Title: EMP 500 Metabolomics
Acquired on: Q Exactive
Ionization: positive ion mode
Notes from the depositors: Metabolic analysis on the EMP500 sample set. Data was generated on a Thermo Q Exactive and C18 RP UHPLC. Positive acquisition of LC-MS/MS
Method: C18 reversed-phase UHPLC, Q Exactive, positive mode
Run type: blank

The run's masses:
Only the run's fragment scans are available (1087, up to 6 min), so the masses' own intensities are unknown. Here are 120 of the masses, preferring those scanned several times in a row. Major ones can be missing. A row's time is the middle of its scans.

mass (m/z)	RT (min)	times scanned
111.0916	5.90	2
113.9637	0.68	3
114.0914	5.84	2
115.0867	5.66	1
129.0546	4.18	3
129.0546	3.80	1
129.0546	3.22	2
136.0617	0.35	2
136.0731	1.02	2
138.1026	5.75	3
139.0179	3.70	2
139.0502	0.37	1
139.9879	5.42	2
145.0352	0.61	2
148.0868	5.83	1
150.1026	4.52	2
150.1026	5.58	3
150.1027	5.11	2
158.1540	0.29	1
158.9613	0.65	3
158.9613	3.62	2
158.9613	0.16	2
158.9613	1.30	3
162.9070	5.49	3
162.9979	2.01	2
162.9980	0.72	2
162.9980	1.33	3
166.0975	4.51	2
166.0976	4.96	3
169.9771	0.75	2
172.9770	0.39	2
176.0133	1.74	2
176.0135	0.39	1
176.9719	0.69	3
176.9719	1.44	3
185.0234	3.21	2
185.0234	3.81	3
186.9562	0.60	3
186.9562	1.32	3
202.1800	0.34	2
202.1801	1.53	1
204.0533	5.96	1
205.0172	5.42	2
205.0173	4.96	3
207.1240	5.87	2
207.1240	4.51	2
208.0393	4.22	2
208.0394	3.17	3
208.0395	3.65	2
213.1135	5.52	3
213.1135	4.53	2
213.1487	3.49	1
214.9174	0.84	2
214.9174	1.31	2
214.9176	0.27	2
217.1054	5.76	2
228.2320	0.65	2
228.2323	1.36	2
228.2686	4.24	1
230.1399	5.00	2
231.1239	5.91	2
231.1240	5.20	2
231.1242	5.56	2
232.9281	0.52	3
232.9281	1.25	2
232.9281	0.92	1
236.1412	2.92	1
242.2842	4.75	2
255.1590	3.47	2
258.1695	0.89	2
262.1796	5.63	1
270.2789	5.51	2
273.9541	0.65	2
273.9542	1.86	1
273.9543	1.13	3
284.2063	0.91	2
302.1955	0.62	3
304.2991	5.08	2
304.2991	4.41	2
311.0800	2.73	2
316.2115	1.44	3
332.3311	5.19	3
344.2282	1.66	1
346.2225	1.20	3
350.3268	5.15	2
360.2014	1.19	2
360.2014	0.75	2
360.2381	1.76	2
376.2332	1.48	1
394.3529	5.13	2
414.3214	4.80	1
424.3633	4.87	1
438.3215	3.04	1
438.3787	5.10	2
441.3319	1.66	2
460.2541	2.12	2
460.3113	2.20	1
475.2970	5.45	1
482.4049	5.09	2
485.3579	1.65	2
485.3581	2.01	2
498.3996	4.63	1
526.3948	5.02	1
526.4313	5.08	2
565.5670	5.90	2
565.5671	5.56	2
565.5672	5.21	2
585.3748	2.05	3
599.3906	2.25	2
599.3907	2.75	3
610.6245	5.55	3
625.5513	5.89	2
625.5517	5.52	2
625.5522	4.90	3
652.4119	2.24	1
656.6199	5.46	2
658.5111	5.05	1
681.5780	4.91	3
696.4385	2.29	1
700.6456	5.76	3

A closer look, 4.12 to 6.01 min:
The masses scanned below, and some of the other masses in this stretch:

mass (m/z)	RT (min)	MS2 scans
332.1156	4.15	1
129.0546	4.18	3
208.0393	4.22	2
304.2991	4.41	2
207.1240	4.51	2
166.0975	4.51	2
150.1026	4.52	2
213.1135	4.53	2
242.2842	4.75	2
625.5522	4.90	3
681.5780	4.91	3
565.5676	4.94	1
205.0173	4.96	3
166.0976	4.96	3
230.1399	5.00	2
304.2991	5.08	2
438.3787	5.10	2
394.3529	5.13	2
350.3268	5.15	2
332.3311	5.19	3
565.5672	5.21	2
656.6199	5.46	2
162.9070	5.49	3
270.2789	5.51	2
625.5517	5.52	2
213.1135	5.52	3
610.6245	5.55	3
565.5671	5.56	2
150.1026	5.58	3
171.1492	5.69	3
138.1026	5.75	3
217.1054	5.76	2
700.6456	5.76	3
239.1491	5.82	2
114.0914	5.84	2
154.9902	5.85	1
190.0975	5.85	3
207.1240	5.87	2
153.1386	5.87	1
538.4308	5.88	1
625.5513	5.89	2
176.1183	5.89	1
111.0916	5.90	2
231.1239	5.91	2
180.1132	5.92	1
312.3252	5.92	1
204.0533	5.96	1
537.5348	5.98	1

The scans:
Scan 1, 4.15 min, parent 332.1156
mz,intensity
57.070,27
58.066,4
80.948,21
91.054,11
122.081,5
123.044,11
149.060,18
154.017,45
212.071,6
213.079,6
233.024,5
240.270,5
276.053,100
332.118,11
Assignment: [M+H]+ of C17H18ClN3O2; a weak lead is 2-tert-butyl-6-(5-chlorobenzotriazol-2-yl)-4-methoxyphenol, COc1cc(-n2nc3ccc(Cl)cc3n2)c(O)c(C(C)(C)C)c1 or something close to it.
Peaks:
- 57.070 = C4H9+
- 58.066 = C3H8N+
- 91.054 = C7H7+
- 123.044 = C7H7O2+
- 149.060 = C9H9O2+
- 154.017 = C6H5ClN3+
- 212.071 = C13H10NO2+
- 213.079 = C10H14ClN2O+
- 276.053 = C13H11ClN3O2+ loss of C4H8
- 332.118 = precursor
Possible structures for C17H18ClN3O2 [M+H]+ (probability):
- 2-tert-butyl-6-(5-chlorobenzotriazol-2-yl)-4-methoxyphenol, COc1cc(-n2nc3ccc(Cl)cc3n2)c(O)c(C(C)(C)C)c1 (28%)
- Cc1cc(-n2nc3ccc(Cl)cc3n2)c(O)c(C(C)(C)C)c1O (4%)
- not listed (68%)

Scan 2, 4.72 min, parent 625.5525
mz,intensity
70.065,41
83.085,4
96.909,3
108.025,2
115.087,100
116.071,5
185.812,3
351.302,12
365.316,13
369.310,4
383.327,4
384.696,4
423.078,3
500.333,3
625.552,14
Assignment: Likely formula C37H72N2O5 ([M+H]+, ion C37H73N2O5+). Likely class: Carboxylic acids and derivatives.
Peaks:
- 70.065 = C4H8N+
- 115.087 = C5H11N2O+
- 116.071 = C5H10NO2+
- 351.302 = C21H39N2O2+
- 365.316 = C22H41N2O2+
- 625.552 = precursor
Possible structures for C37H72N2O5 [M+H]+ (probability):
- Ornithine-containing lipid, CC(C)CCCCCCCCCCCC(=O)OC(CCCCCCCCCCCC(C)C)CC(=O)NC(CCCN)C(=O)O (19%)
- CCCCCCCCCCCCCCC(CC(=O)NC(CCCN)C(=O)O)OC(=O)CCCCCCCCCCCC(C)C (in silico) (5%)
- not listed (76%)

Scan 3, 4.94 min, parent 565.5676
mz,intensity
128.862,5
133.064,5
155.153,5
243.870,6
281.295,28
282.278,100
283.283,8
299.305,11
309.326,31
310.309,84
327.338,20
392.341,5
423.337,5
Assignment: Likely N-[2-(hexadecanoylamino)ethyl]octadecanamide, CCCCCCCCCCCCCCCCCC(=O)NCCNC(=O)CCCCCCCCCCCCCCC or a close isomer (C36H72N2O2, [M+H]+). Likely class: Fatty Acyls.
Peaks:
- 133.064 = C9H9O+
- 281.295 = C18H37N2+
- 282.278 = C18H36NO+
- 299.305 = C18H39N2O+
- 309.326 = C20H41N2+
- 310.309 = C20H40NO+
- 327.338 = C20H43N2O+

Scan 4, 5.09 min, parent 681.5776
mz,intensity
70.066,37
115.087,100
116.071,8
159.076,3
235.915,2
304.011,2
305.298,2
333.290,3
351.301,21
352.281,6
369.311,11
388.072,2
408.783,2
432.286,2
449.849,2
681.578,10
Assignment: [M+H]+ of C40H76N2O6; a weak lead is CCCCCCCCCCCCCC(CC(=O)NC(CCCN)C(=O)O)OC(=O)CC(O)CCCCCCCC1CC1CCCCCC or something close to it. Likely class: Carboxylic acids and derivatives.
Peaks:
- 70.066 = C4H8N+
- 115.087 = C5H11N2O+
- 116.071 = C5H10NO2+
- 351.301 = C21H39N2O2+
- 369.311 = C21H41N2O3+
- 681.578 = precursor

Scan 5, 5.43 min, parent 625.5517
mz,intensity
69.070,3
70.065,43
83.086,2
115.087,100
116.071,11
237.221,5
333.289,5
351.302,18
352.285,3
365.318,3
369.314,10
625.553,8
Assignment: [M+H]+ of C37H72N2O5; a weak lead is CCCCCCCCCCCCCCCC(=O)OC(CCCCCCCCCCCCC)CC(=O)NC(CCCN)C(=O)O or something close to it. Likely class: Carboxylic acids and derivatives.
Peaks:
- 70.065 = C4H8N+
- 115.087 = C5H11N2O+
- 116.071 = C5H10NO2+
- 237.221 = C16H29O+
- 333.289 = C21H37N2O+
- 351.302 = C21H39N2O2+
- 625.553 = precursor
Possible structures for C37H72N2O5 [M+H]+ (probability):
- CCCCCCCCCCCCCCCC(=O)OC(CCCCCCCCCCCCC)CC(=O)NC(CCCN)C(=O)O (42%)
- CCCCCCCCCCCCCCCC(=O)OC(CCCCCCCC)CCCCCCC(=O)NC(CCCN)C(=O)O (4%)
- not listed (54%)

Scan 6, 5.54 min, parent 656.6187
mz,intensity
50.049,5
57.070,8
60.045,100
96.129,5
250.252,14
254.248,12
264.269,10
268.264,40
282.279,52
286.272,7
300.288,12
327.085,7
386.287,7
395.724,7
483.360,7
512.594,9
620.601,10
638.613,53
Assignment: Likely the lipid Cer 40:0;O4 (C40H81NO5, [M+H]+). A better scan would help confirm this.
Peaks:
- 57.070 = C4H9+
- 60.045 = C2H6NO+
- 250.252 = C17H32N+
- 254.248 = C16H32NO+
- 264.269 = C18H34N+
- 268.264 = C17H34NO+
- 282.279 = C18H36NO+
- 620.601 = C40H78NO3+ loss of 2 H2O

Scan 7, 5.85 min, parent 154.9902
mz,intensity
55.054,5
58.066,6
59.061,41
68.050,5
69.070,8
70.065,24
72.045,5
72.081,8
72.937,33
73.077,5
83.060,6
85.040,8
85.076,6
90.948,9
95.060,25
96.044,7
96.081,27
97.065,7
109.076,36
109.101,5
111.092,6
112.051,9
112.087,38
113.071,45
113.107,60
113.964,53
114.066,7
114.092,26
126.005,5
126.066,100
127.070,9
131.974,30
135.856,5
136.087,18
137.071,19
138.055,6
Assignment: Reads as iron adduct ion (FeC4H7N2O+).

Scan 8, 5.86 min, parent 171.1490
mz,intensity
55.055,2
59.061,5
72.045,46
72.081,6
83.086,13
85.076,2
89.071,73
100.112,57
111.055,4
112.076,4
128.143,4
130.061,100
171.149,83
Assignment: Likely formula C9H18N2O ([M+H]+, ion C9H19N2O+).
Peaks:
- 59.061 = C2H7N2+
- 72.045 = C3H6NO+ loss of C6H13N
- 72.081 = C4H10N+ loss of C5H9NO
- 83.086 = C6H11+ loss of C3H8N2O
- 89.071 = C3H9N2O+ loss of C6H10
- 100.112 = C6H14N+ loss of C3H5NO
- 112.076 = C6H10NO+ loss of C3H9N
- 171.149 = precursor

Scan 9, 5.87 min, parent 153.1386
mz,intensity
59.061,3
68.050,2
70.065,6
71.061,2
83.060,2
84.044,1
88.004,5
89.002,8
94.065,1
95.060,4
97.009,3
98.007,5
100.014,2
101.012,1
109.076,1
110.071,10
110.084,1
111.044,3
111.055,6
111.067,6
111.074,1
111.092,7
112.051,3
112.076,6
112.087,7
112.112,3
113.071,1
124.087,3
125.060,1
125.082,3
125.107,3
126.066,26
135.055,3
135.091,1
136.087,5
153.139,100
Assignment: The ion is C9H17N2+. Another ion of the same compound would help confirm this.

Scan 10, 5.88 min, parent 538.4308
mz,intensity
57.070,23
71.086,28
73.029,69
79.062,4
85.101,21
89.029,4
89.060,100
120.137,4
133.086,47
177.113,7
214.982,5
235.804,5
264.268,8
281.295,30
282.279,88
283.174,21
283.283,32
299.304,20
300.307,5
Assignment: Ion formula probably C28H60NO8+.
Peaks:
- 57.070 = C4H9+
- 71.086 = C5H11+
- 73.029 = C3H5O2+
- 85.101 = C6H13+
- 264.268 = C18H34N+
- 282.279 = C18H36NO+
- 283.174 = C12H27O7+

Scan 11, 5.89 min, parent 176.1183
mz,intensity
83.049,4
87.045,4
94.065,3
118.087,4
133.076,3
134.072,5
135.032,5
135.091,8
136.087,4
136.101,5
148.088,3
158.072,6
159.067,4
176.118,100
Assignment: Ion formula probably C10H14N3+.
Peaks:
- 94.065 = C6H8N+ loss of C4H6N2
- 133.076 = C8H9N2+ loss of C2H5N
- 134.072 = C7H8N3+ loss of C3H6
- 135.091 = C8H11N2+ loss of C2H3N
- 136.087 = C7H10N3+ loss of C3H4
- 136.101 = C8H12N2+•
- 176.118 = precursor

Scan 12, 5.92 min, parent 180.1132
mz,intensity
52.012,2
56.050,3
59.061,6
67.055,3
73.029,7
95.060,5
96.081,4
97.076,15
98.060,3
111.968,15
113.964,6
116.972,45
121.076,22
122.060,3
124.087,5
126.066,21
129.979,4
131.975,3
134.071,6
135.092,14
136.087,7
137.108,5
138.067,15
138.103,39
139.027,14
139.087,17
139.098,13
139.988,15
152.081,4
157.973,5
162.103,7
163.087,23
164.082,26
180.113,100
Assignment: Ion formula probably C9H14N3O+. A better scan would help confirm this.
Peaks:
- 56.050 = C3H6N+
- 59.061 = C2H7N2+
- 67.055 = C5H7+
- 95.060 = C5H7N2+ loss of C4H7NO
- 96.081 = C6H10N+ loss of C3H4N2O
- 97.076 = C5H9N2+ loss of C4H5NO
- 98.060 = C5H8NO+ loss of C4H6N2
- 121.076 = C7H9N2+ loss of C2H5NO
- 122.060 = C7H8NO+ loss of C2H6N2
- 124.087 = C6H10N3+ loss of C3H4O
- 126.066 = C5H8N3O+ loss of C4H6
- 134.071 = C7H8N3+ loss of C2H6O
- 135.092 = C8H11N2+ loss of CH3NO
- 136.087 = C7H10N3+ loss of C2H4O
- 137.108 = C8H13N2+ loss of HNCO
- 138.067 = C6H8N3O+ loss of C3H6
- 138.103 = C7H12N3+ loss of C2H2O
- 139.087 = C7H11N2O+ loss of C2H3N
- 152.081 = C7H10N3O+ loss of C2H4
- 162.103 = C9H12N3+ loss of H2O
- 163.087 = C9H11N2O+ loss of NH3
- 164.082 = C8H10N3O+ loss of CH4
- 180.113 = precursor

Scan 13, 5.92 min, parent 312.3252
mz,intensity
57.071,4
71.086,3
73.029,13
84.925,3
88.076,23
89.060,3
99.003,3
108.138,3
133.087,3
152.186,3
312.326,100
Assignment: Ion formula probably C20H42NO+.

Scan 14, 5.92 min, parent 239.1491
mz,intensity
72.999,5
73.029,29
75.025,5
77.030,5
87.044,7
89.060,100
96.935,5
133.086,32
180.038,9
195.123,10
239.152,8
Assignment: [M+H]+ of C10H22O6, probably pentaethylene glycol, OCCOCCOCCOCCOCCO. Likely class: Organooxygen compounds.
Peaks:
- 73.029 = C3H5O2+
- 87.044 = C4H7O2+
- 89.060 = C4H9O2+ (*CCOCCO)
- 133.086 = C6H13O3+ (*CCOCCOCCO)
- 195.123 = C8H19O5+ loss of C2H4O
- 239.152 = precursor
Possible structures for C10H22O6 [M+H]+ (probability):
- pentaethylene glycol, OCCOCCOCCOCCOCCO (86%)
- not listed (14%)

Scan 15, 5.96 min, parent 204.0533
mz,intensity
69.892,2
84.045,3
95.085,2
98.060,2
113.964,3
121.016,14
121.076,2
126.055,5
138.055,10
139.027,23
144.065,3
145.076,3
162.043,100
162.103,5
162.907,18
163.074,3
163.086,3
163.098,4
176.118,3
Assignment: Likely formula C8H11N3O ([M+K]+, ion C8H11KN3O+). Another ion of the same compound would help confirm this.
Peaks:
- 121.016 = C4H6KN2+ loss of C4H5NO
- 139.027 = C4H8KN2O+ loss of C4H3N
- 162.043 = C6H9KN3+ loss of C2H2O

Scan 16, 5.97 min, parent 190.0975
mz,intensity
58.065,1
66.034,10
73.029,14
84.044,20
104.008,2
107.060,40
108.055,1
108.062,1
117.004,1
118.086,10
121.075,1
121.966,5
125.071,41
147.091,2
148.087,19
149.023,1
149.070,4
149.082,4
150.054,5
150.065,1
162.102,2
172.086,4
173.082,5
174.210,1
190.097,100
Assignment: Likely formula C10H11N3O ([M+H]+, ion C10H12N3O+).
Peaks:
- 66.034 = C4H4N+
- 84.044 = C4H6NO+
- 107.060 = C6H7N2+ loss of C4H5NO
- 125.071 = C6H9N2O+ loss of C4H3N
- 147.091 = C9H11N2+ loss of HNCO
- 148.087 = C8H10N3+ loss of C2H2O
- 149.070 = C8H9N2O+ loss of C2H3N
- 162.102 = C9H12N3+ loss of CO
- 172.086 = C10H10N3+ loss of H2O
- 190.097 = precursor
Possible structures for C10H11N3O [M+H]+ (probability):
- Cc1cc(C)n2c(=O)cc(C)nc2n1 (in silico) (12%)
- not listed (88%)

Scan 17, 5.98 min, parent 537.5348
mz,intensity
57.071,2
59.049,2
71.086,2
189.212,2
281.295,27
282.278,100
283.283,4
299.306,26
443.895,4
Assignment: [M+H]+ of C34H68N2O2; a weak lead is N-[2-(hexadecanoylamino)ethyl]hexadecanamide, CCCCCCCCCCCCCCCC(=O)NCCNC(=O)CCCCCCCCCCCCCCC or something close to it. Likely class: Fatty Acyls.
Peaks:
- 281.295 = C18H37N2+
- 282.278 = C18H36NO+
- 299.306 = C18H39N2O+

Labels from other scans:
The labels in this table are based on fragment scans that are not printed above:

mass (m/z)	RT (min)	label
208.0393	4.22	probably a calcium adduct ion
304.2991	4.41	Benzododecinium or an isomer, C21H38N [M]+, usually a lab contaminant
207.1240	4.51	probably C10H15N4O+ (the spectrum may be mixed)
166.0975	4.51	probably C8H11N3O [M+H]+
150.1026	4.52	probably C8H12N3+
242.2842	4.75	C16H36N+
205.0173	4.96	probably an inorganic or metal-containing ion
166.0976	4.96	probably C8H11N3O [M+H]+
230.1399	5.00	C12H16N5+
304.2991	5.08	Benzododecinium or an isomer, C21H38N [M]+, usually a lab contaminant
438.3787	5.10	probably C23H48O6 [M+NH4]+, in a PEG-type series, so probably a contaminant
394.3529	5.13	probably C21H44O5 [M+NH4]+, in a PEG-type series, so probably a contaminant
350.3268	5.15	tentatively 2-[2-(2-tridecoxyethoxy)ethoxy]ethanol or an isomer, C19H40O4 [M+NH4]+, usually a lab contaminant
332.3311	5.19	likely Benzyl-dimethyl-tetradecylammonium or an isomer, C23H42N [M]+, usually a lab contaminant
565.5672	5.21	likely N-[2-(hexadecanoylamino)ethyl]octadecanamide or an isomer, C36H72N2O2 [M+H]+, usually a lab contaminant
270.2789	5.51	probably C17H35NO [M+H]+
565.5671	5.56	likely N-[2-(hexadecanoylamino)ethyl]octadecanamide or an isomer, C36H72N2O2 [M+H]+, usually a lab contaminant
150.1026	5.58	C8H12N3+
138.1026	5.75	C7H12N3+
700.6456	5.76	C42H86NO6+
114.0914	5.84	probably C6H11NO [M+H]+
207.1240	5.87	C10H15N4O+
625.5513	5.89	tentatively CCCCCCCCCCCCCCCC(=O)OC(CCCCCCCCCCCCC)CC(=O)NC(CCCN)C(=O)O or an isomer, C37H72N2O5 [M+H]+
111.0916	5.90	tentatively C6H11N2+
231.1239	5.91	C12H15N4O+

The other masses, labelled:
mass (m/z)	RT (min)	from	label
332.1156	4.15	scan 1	tentatively 2-tert-butyl-6-(5-chlorobenzotriazol-2-yl)-4-methoxyphenol or an isomer, C17H18ClN3O2 [M+H]+
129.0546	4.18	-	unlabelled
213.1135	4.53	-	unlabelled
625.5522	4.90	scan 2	probably C37H72N2O5 [M+H]+
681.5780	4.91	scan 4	tentatively CCCCCCCCCCCCCC(CC(=O)NC(CCCN)C(=O)O)OC(=O)CC(O)CCCCCCCC1CC1CCCCCC or an isomer, C40H76N2O6 [M+H]+
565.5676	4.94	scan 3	likely N-[2-(hexadecanoylamino)ethyl]octadecanamide or an isomer, C36H72N2O2 [M+H]+, usually a lab contaminant
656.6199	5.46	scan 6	likely Cer 40:0;O4, C40H81NO5 [M+H]+
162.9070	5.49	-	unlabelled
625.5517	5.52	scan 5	tentatively CCCCCCCCCCCCCCCC(=O)OC(CCCCCCCCCCCCC)CC(=O)NC(CCCN)C(=O)O or an isomer, C37H72N2O5 [M+H]+
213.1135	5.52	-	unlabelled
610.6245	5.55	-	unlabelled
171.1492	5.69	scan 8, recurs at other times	probably C9H18N2O [M+H]+ (perhaps background, or a peak's tail)
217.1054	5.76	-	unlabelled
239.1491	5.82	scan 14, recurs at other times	likely pentaethylene glycol, C10H22O6 [M+H]+, usually a lab contaminant (perhaps background, or a peak's tail)
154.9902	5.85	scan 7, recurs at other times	probably an iron adduct ion (perhaps background, or a peak's tail)
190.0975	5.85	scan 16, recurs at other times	probably C10H11N3O [M+H]+ (perhaps background, or a peak's tail)
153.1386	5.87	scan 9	probably C9H17N2+
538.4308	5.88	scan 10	tentatively C28H60NO8+
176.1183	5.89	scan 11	tentatively C10H14N3+
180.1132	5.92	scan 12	tentatively C9H14N3O+
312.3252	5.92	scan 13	tentatively C20H42NO+
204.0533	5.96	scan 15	probably C8H11N3O [M+K]+
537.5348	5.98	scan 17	tentatively N-[2-(hexadecanoylamino)ethyl]hexadecanamide or an isomer, C34H68N2O2 [M+H]+, usually a lab contaminant